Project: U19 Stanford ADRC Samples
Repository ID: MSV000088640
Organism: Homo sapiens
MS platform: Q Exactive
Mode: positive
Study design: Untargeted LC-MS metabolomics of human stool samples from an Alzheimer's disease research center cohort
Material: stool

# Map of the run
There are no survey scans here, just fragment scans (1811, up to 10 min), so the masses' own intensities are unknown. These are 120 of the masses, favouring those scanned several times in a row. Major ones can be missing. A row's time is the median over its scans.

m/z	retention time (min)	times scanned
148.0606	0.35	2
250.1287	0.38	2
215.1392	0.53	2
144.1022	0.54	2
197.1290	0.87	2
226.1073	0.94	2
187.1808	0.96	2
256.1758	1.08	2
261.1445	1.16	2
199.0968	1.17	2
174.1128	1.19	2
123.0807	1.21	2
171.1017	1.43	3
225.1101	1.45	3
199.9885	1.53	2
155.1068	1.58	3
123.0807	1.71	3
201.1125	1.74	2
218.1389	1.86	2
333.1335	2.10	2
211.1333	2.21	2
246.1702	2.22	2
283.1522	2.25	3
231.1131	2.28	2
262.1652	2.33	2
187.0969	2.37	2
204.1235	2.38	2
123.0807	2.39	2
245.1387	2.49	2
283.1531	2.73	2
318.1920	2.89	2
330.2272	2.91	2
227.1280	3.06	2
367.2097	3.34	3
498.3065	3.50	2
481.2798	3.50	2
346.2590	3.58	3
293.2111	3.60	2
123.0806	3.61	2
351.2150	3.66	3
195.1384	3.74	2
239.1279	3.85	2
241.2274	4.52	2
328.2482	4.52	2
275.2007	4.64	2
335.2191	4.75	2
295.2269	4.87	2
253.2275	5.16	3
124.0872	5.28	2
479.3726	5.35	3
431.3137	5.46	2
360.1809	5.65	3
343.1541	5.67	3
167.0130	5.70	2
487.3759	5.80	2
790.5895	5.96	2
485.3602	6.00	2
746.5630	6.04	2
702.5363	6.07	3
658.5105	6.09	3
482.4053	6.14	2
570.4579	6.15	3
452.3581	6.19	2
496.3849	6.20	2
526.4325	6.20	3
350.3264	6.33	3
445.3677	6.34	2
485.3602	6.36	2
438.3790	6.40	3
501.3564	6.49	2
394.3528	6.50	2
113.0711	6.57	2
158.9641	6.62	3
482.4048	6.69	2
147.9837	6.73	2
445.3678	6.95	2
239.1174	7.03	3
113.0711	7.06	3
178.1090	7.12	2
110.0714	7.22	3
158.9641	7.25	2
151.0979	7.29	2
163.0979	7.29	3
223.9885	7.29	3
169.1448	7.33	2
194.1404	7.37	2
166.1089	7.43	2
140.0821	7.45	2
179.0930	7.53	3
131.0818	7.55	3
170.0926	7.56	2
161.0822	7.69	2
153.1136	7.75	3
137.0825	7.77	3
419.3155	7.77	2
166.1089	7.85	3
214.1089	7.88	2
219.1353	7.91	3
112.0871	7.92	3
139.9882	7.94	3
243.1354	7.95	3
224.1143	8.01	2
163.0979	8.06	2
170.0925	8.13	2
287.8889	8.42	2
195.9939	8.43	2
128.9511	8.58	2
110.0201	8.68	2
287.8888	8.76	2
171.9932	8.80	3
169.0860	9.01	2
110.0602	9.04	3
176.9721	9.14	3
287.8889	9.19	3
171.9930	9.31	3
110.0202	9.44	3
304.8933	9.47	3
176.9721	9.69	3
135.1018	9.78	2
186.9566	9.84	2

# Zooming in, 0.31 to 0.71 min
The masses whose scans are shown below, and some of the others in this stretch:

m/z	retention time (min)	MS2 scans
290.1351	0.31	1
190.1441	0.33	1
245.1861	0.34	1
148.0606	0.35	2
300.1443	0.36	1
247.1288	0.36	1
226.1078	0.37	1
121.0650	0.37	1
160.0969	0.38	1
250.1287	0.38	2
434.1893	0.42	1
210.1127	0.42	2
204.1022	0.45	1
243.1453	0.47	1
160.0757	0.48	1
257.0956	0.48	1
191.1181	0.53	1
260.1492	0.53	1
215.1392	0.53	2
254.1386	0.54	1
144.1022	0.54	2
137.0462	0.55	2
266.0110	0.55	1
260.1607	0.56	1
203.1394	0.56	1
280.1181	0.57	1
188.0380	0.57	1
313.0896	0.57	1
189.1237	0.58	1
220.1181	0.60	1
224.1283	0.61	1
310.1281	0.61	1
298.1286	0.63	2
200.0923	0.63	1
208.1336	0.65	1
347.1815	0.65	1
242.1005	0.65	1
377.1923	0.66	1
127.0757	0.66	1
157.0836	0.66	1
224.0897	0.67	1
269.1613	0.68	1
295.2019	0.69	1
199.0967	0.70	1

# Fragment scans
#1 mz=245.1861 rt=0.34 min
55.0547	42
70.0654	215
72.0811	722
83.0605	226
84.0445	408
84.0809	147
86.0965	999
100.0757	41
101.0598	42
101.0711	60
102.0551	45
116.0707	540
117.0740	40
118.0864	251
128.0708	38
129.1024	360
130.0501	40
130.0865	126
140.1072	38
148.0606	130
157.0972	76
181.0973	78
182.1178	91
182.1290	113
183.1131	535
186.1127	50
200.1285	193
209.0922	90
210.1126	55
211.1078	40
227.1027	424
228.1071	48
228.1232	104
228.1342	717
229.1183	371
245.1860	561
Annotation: Tentative composition C12H25N2O3+. Estimated probability 0.60. Class: Carboxylic acids and derivatives.
Peak assignments: 55.0547 = C4H7+; 70.0654 = C4H8N+; 72.0811 = C4H10N+; 83.0605 = C4H7N2+; 84.0445 = C4H6NO+; 84.0809 = C5H10N+; 86.0965 = C5H12N+; 100.0757 = C5H10NO+; 101.0598 = C5H9O2+; 101.0711 = C4H9N2O+; 102.0551 = C4H8NO2+; 116.0707 = C5H10NO2+; 118.0864 = C5H12NO2+; 129.1024 = C6H13N2O+; 130.0501 = C5H8NO3+; 130.0865 = C6H12NO2+; 157.0972 = C7H13N2O2+; 182.1178 = C10H16NO2+; 183.1131 = C9H15N2O2+; 186.1127 = C9H16NO3+; 200.1285 = C10H18NO3+; 245.1860 = C12H25N2O3+ precursor
Candidates for C12H24N2O3 [M+H]+, with the chance of each: 0.06 H-Leu-Ile-OH, CCC(C)C(NC(=O)C(N)CC(C)C)C(=O)O; 0.04 H-Ile-Leu-OH, CCC(C)C(N)C(=O)NC(CC(C)C)C(=O)O; 0.90 something else

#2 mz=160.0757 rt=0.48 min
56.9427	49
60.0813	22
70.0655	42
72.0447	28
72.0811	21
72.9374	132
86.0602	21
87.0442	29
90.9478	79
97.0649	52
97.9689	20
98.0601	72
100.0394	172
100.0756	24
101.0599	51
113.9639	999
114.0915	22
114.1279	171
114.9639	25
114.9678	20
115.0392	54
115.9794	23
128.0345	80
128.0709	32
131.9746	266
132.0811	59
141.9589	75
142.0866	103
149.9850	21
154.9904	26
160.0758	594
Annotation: The ion is C10H10NO+. Another ion of the same compound would help confirm this. Much of the strong signal is not assigned to this ion.

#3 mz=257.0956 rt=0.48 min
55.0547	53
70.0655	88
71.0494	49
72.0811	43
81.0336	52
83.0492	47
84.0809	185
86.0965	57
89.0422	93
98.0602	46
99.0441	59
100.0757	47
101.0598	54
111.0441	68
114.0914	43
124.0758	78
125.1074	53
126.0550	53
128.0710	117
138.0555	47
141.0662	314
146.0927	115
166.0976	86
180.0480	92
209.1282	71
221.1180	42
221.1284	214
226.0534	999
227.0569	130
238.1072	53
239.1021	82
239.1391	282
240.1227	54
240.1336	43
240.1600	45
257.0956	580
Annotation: C11H17N2O3S+; most likely C11H16N2O3S as [M+H]+. No structure assigned. Estimated probability 0.86.
Peak assignments: 55.0547 = C4H7+; 70.0655 = C4H8N+; 71.0494 = C4H7O+; 72.0811 = C4H10N+; 81.0336 = C5H5O+; 83.0492 = C5H7O+; 84.0809 = C5H10N+; 86.0965 = C5H12N+; 89.0422 = C4H9S+; 98.0602 = C5H8NO+; 99.0441 = C5H7O2+; 100.0757 = C5H10NO+; 101.0598 = C5H9O2+; 111.0441 = C6H7O2+; 114.0914 = C6H12NO+; 124.0758 = C7H10NO+; 125.1074 = C7H13N2+; 126.0550 = C6H8NO2+; 128.0710 = C6H10NO2+; 138.0555 = C7H8NO2+; 141.0662 = C6H9N2O2+; 180.0480 = C9H10NOS+; 209.1282 = C11H17N2O2+; 226.0534 = C10H12NO3S+; 257.0956 = C11H17N2O3S+ precursor
Candidates for C11H16N2O3S [M+H]+, with the chance of each: 0.33 Ozolinone, CN1C(=O)C(N2CCCCC2)SC1=CC(=O)O; 0.67 something else

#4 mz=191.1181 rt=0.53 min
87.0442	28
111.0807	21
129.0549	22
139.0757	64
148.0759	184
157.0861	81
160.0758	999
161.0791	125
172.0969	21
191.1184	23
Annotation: Likely N-Methylserotonin, CNCCc1c[nH]c2ccc(O)cc12 (C11H14N2O, [M+H]+). Estimated probability 0.77. Class: Indoles and derivatives.
Peak assignments: 148.0759 = C9H10NO+; 160.0758 = C10H10NO+; 191.1184 = C11H15N2O+ precursor
Candidates for C11H14N2O [M+H]+, with the chance of each: 0.77 N-Methylserotonin, CNCCc1c[nH]c2ccc(O)cc12; 0.23 something else

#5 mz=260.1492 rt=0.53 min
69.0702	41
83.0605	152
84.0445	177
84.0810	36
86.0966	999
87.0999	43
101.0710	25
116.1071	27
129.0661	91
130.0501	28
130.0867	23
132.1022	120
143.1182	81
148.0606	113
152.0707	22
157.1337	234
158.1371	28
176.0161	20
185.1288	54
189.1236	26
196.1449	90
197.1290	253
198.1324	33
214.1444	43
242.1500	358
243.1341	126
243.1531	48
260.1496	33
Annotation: Tentative composition C12H22NO5+. Estimated probability 0.74.
Peak assignments: 69.0702 = C5H9+; 84.0445 = C4H6NO+; 86.0966 = C5H12N+; 132.1022 = C6H14NO2+; 148.0606 = C5H10NO4+; 214.1444 = C11H20NO3+; 260.1496 = C12H22NO5+ precursor

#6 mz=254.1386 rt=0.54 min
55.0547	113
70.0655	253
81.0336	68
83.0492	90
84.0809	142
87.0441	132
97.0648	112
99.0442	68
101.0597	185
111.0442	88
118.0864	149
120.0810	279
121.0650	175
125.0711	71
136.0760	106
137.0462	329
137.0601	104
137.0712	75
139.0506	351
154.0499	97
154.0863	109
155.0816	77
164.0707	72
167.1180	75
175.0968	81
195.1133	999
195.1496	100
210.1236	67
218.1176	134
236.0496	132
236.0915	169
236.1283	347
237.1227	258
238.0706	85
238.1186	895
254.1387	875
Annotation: The ion is C13H20NO4+. A better scan would help confirm this.

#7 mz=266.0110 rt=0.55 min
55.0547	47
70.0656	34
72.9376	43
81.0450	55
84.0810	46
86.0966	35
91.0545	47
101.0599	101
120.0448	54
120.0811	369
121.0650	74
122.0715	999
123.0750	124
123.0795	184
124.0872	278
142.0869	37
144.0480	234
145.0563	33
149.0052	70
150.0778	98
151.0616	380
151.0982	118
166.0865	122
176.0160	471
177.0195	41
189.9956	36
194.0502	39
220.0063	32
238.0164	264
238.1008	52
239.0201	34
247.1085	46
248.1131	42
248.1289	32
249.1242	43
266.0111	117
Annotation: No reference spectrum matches. No confident formula. Precursor loses CO to 238.0164.

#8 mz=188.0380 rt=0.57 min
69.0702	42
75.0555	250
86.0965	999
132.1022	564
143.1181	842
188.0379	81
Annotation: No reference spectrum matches. No confident formula.

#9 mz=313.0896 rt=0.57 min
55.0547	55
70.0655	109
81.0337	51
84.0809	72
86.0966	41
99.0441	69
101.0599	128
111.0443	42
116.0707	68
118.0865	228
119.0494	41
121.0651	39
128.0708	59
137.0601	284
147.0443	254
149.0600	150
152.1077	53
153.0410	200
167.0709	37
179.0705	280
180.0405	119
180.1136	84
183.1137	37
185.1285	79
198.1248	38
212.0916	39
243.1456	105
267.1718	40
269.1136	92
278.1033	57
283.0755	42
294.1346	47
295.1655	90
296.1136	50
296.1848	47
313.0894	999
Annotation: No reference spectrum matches. No confident formula. Low-mass fragments fit 167.0709 C9H11O3+, 128.0708 C6H10NO2+, 121.0651 C8H9O+, 118.0865 C5H12NO2+, 116.0707 C5H10NO2+, 111.0443 C6H7O2+, 101.0599 C5H9O2+, 99.0441 C5H7O2+, 86.0966 C5H12N+, 84.0809 C5H10N+, 81.0337 C5H5O+, 70.0655 C4H8N+, 55.0547 C4H7+. Possible markers: 84.0809 (lysine or pipecolate immonium), 70.0655 (proline immonium).

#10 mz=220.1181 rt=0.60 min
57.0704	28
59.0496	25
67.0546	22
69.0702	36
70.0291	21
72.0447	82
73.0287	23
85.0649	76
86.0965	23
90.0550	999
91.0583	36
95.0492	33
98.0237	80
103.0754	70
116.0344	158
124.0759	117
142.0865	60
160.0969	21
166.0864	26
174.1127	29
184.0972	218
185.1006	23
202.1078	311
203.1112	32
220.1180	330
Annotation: C9H17NO5, seen as [M+H]+. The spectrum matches pantothenic acid, CC(C)(CO)C(O)C(=O)NCCC(=O)O (MSI level 2).
Peak assignments: 57.0704 = C4H9+; 59.0496 = C3H7O+; 67.0546 = C5H7+; 69.0702 = C5H9+; 70.0291 = C3H4NO+; 72.0447 = C3H6NO+; 73.0287 = C3H5O2+; 85.0649 = C5H9O+; 86.0965 = C5H12N+; 90.0550 = C3H8NO2+; 95.0492 = C6H7O+; 98.0237 = C4H4NO2+; 103.0754 = C5H11O2+ (piece *C(O)C(C)(C)CO); 116.0344 = C4H6NO3+ (piece *C(=O)NCCC(=O)O); 124.0759 = C7H10NO+; 142.0865 = C7H12NO2+; 160.0969 = C7H14NO3+ (piece *CNC(=O)C(O)C(C)(C)CO); 166.0864 = C9H12NO2+; 174.1127 = C8H16NO3+; 184.0972 = C9H14NO3+; 202.1078 = C9H16NO4+; 220.1180 = C9H18NO5+ precursor

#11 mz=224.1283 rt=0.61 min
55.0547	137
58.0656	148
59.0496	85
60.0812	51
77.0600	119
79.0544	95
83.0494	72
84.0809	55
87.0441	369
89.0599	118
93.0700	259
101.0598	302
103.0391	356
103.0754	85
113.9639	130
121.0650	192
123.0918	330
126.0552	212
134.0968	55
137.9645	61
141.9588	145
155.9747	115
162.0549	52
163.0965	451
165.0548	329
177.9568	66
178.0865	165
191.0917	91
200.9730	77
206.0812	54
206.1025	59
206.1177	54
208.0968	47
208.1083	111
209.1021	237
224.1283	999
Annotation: Tentative composition C12H18NO3+. Estimated probability 0.66.
Peak assignments: 55.0547 = C4H7+; 58.0656 = C3H8N+; 59.0496 = C3H7O+; 60.0812 = C3H10N+; 77.0600 = C3H9O2+; 79.0544 = C6H7+; 83.0494 = C5H7O+; 84.0809 = C5H10N+; 87.0441 = C4H7O2+; 93.0700 = C7H9+; 101.0598 = C5H9O2+; 103.0391 = C4H7O3+; 103.0754 = C5H11O2+; 121.0650 = C8H9O+; 126.0552 = C6H8NO2+; 134.0968 = C9H12N+; 162.0549 = C9H8NO2+; 165.0548 = C9H9O3+; 178.0865 = C10H12NO2+; 206.1177 = C12H16NO2+; 208.0968 = C11H14NO3+; 224.1283 = C12H18NO3+ precursor

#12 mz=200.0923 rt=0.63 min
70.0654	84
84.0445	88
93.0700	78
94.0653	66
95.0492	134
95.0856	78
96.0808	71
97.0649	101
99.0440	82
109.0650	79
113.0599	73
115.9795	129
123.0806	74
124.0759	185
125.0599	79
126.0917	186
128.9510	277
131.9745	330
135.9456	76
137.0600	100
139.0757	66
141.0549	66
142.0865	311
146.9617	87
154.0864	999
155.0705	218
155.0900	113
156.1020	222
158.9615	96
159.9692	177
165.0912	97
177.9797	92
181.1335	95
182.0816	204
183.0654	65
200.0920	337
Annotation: The ion is C9H14NO4+. A better scan would help confirm this. Estimated probability 0.97.
Peak assignments: 70.0654 = C4H8N+; 84.0445 = C4H6NO+; 93.0700 = C7H9+; 94.0653 = C6H8N+; 95.0492 = C6H7O+; 95.0856 = C7H11+; 96.0808 = C6H10N+; 97.0649 = C6H9O+; 99.0440 = C5H7O2+; 109.0650 = C7H9O+; 113.0599 = C6H9O2+; 123.0806 = C8H11O+; 124.0759 = C7H10NO+; 125.0599 = C7H9O2+; 126.0917 = C7H12NO+; 137.0600 = C8H9O2+; 139.0757 = C8H11O2+; 141.0549 = C7H9O3+; 142.0865 = C7H12NO2+; 154.0864 = C8H12NO2+; 155.0705 = C8H11O3+; 156.1020 = C8H14NO2+; 182.0816 = C9H12NO3+; 183.0654 = C9H11O4+; 200.0920 = C9H14NO4+ precursor

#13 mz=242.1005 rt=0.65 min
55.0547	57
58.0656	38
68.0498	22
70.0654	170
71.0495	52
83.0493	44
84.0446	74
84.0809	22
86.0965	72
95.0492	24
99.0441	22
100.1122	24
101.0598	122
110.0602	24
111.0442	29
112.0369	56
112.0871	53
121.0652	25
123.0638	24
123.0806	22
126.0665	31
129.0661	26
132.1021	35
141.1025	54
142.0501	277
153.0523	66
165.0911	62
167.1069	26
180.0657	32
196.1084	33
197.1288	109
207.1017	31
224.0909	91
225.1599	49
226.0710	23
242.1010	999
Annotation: Appears at about the same time as scan 10, and together they fit one molecule, C9H17NO5, as [M+H]+ there and [M+Na]+ here. The ion is then C9H17NNaO5+.
Peak assignments: 55.0547 = C4H7+; 58.0656 = C3H8N+; 68.0498 = C4H6N+; 70.0654 = C4H8N+; 71.0495 = C4H7O+; 83.0493 = C5H7O+; 84.0446 = C4H6NO+; 84.0809 = C5H10N+; 86.0965 = C5H12N+; 95.0492 = C6H7O+; 99.0441 = C5H7O2+; 100.1122 = C6H14N+; 101.0598 = C5H9O2+; 110.0602 = C6H8NO+; 111.0442 = C6H7O2+; 112.0369 = C3H7NNaO2+; 121.0652 = C8H9O+; 123.0806 = C8H11O+; 132.1021 = C6H14NO2+; 142.0501 = C6H8NO3+; 153.0523 = C6H10NaO3+; 242.1010 = C9H17NNaO5+ precursor
Candidates for C9H17NO5 [M+Na]+, with the chance of each: 0.20 pantothenic acid, CC(C)(CO)C(O)C(=O)NCCC(=O)O; 0.80 something else

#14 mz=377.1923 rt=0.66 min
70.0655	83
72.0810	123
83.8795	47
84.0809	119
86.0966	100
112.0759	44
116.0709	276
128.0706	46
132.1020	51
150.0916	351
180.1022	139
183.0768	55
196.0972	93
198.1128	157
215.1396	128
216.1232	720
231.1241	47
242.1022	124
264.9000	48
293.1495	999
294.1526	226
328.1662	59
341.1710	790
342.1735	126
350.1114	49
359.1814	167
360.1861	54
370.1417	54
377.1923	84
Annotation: C16H29N2O8+; most likely C16H28N2O8 as [M+H]+. No structure assigned. Estimated probability 0.88. Class: Carboxylic acids and derivatives.
Peak assignments: 70.0655 = C4H8N+; 72.0810 = C4H10N+; 84.0809 = C5H10N+; 86.0966 = C5H12N+; 112.0759 = C6H10NO+; 116.0709 = C5H10NO2+; 128.0706 = C6H10NO2+; 132.1020 = C6H14NO2+; 150.0916 = C9H12NO+; 180.1022 = C10H14NO2+; 183.0768 = C8H11N2O3+; 196.0972 = C10H14NO3+; 198.1128 = C10H16NO3+; 215.1396 = C10H19N2O3+; 216.1232 = C10H18NO4+; 231.1241 = C11H19O5+; 242.1022 = C11H16NO5+; 293.1495 = C15H21N2O4+; 341.1710 = C16H25N2O6+; 359.1814 = C16H27N2O7+; 377.1923 = C16H29N2O8+ precursor
Candidates for C16H28N2O8 [M+H]+, with the chance of each: 0.09 CC(C)C(NCC(=O)C(O)C(O)C(O)CO)C(=O)N1CCCC1C(=O)O (in silico); 0.05 CC(C)C(NCC1(O)OC(CO)C(O)C1O)C(=O)N1CCCC1C(=O)O (in silico); 0.86 something else

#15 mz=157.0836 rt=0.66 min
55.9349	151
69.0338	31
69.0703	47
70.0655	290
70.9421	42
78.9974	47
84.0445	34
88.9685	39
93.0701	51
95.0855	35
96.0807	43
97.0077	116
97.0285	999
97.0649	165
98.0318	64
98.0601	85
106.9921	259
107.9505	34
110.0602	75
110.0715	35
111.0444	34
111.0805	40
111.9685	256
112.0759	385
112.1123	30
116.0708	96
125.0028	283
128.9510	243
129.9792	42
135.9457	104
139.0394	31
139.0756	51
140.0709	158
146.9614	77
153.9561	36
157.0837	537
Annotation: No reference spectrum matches. No confident formula. Low-mass fragments fit 116.0708 C5H10NO2+, 112.0759 C6H10NO+, 110.0602 C6H8NO+, 98.0601 C5H8NO+, 97.0285 C5H5O2+.

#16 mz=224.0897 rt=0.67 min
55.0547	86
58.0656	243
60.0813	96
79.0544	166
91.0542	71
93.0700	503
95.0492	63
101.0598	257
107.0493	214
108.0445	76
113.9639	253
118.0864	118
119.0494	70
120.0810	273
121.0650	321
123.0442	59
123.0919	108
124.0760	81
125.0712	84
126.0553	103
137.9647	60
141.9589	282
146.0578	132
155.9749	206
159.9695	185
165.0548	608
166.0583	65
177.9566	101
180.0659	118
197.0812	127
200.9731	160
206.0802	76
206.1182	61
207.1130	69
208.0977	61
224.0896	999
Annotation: Tentative composition C9H15NNaO4+. Another ion of the same compound would help confirm this. Estimated probability 0.89.
Peak assignments: 55.0547 = C4H7+; 58.0656 = C3H8N+; 60.0813 = C3H10N+; 79.0544 = C6H7+; 91.0542 = C7H7+; 93.0700 = C7H9+; 95.0492 = C6H7O+; 101.0598 = C5H9O2+; 107.0493 = C7H7O+; 108.0445 = C6H6NO+; 118.0864 = C5H12NO2+; 119.0494 = C8H7O+; 120.0810 = C8H10N+; 121.0650 = C8H9O+; 123.0442 = C7H7O2+; 124.0760 = C7H10NO+; 126.0553 = C6H8NO2+; 146.0578 = C7H9NNaO+; 165.0548 = C9H9O3+; 224.0896 = C9H15NNaO4+ precursor

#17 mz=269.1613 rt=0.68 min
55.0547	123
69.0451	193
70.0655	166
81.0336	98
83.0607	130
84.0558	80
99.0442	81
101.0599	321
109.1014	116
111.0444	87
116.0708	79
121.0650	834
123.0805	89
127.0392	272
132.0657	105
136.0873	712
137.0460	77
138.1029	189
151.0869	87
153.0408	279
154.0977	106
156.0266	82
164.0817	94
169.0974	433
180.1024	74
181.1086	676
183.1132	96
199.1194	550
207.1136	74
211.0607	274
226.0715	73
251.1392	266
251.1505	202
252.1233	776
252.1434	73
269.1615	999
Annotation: Tentative composition C12H21N4O3+. Estimated probability 0.53.
Peak assignments: 55.0547 = C4H7+; 69.0451 = C3H5N2+; 70.0655 = C4H8N+; 81.0336 = C5H5O+; 83.0607 = C4H7N2+; 84.0558 = C3H6N3+; 99.0442 = C5H7O2+; 101.0599 = C5H9O2+; 109.1014 = C8H13+; 111.0444 = C6H7O2+; 116.0708 = C5H10NO2+; 121.0650 = C8H9O+; 123.0805 = C8H11O+; 127.0392 = C6H7O3+; 132.0657 = C5H10NO3+; 136.0873 = C7H10N3+; 137.0460 = C5H5N4O+; 138.1029 = C7H12N3+; 151.0869 = C8H11N2O+; 153.0408 = C5H5N4O2+; 154.0977 = C7H12N3O+; 164.0817 = C8H10N3O+; 169.0974 = C8H13N2O2+; 180.1024 = C10H14NO2+; 181.1086 = C8H13N4O+; 199.1194 = C8H15N4O2+; 207.1136 = C11H15N2O2+; 251.1505 = C12H19N4O2+; 269.1615 = C12H21N4O3+ precursor

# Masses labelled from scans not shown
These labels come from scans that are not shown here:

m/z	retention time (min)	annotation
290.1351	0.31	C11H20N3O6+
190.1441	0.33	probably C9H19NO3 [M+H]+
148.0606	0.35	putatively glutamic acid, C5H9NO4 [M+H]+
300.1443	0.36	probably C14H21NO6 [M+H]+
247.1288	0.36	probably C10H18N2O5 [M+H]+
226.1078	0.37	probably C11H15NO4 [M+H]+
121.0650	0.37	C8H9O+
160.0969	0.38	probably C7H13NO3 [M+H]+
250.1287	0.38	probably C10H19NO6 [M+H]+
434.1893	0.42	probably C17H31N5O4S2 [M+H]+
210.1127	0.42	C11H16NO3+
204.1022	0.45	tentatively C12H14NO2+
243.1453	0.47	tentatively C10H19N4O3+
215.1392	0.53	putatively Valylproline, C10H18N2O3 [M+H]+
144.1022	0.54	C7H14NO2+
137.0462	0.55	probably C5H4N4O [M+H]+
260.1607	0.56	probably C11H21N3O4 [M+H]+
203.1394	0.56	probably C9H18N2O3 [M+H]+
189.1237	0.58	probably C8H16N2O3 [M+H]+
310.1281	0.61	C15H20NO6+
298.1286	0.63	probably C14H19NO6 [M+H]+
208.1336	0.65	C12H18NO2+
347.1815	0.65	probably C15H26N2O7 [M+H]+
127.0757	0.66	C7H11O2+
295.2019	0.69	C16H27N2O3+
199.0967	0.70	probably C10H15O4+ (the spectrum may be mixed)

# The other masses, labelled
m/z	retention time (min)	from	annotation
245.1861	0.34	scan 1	tentatively C12H25N2O3+
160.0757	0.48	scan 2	probably C10H10NO+ (the spectrum may be mixed)
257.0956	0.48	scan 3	probably C11H16N2O3S [M+H]+
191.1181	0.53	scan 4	likely N-Methylserotonin, C11H14N2O [M+H]+
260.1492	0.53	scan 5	tentatively C12H22NO5+
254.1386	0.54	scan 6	probably C13H20NO4+
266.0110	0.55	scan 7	not assigned
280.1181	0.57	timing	probably [M+H-H2O]+ of the molecule that gives 298.1286 (C14H19NO6)
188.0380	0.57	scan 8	not assigned
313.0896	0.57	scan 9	not assigned
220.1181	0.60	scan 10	putatively pantothenic acid, C9H17NO5 [M+H]+
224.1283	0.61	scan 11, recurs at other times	tentatively C12H18NO3+ (perhaps background, or a peak's tail)
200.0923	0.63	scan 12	probably C9H14NO4+
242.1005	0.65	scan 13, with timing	probably [M+Na]+ of the molecule that gives 220.1181 (putatively pantothenic acid)
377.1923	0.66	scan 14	probably C16H28N2O8 [M+H]+
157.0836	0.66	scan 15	not assigned
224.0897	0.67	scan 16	tentatively C9H15NNaO4+
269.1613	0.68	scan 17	tentatively C12H21N4O3+

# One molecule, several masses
- At 0.60 min, 2 masses probably come from one molecule, putatively pantothenic acid (C9H17NO5): 220.1181 [M+H]+ and 242.1005 [M+Na]+.
- At 0.63 min, 2 masses probably come from one molecule, C14H19NO6: 298.1286 [M+H]+ and 280.1181 [M+H-H2O]+.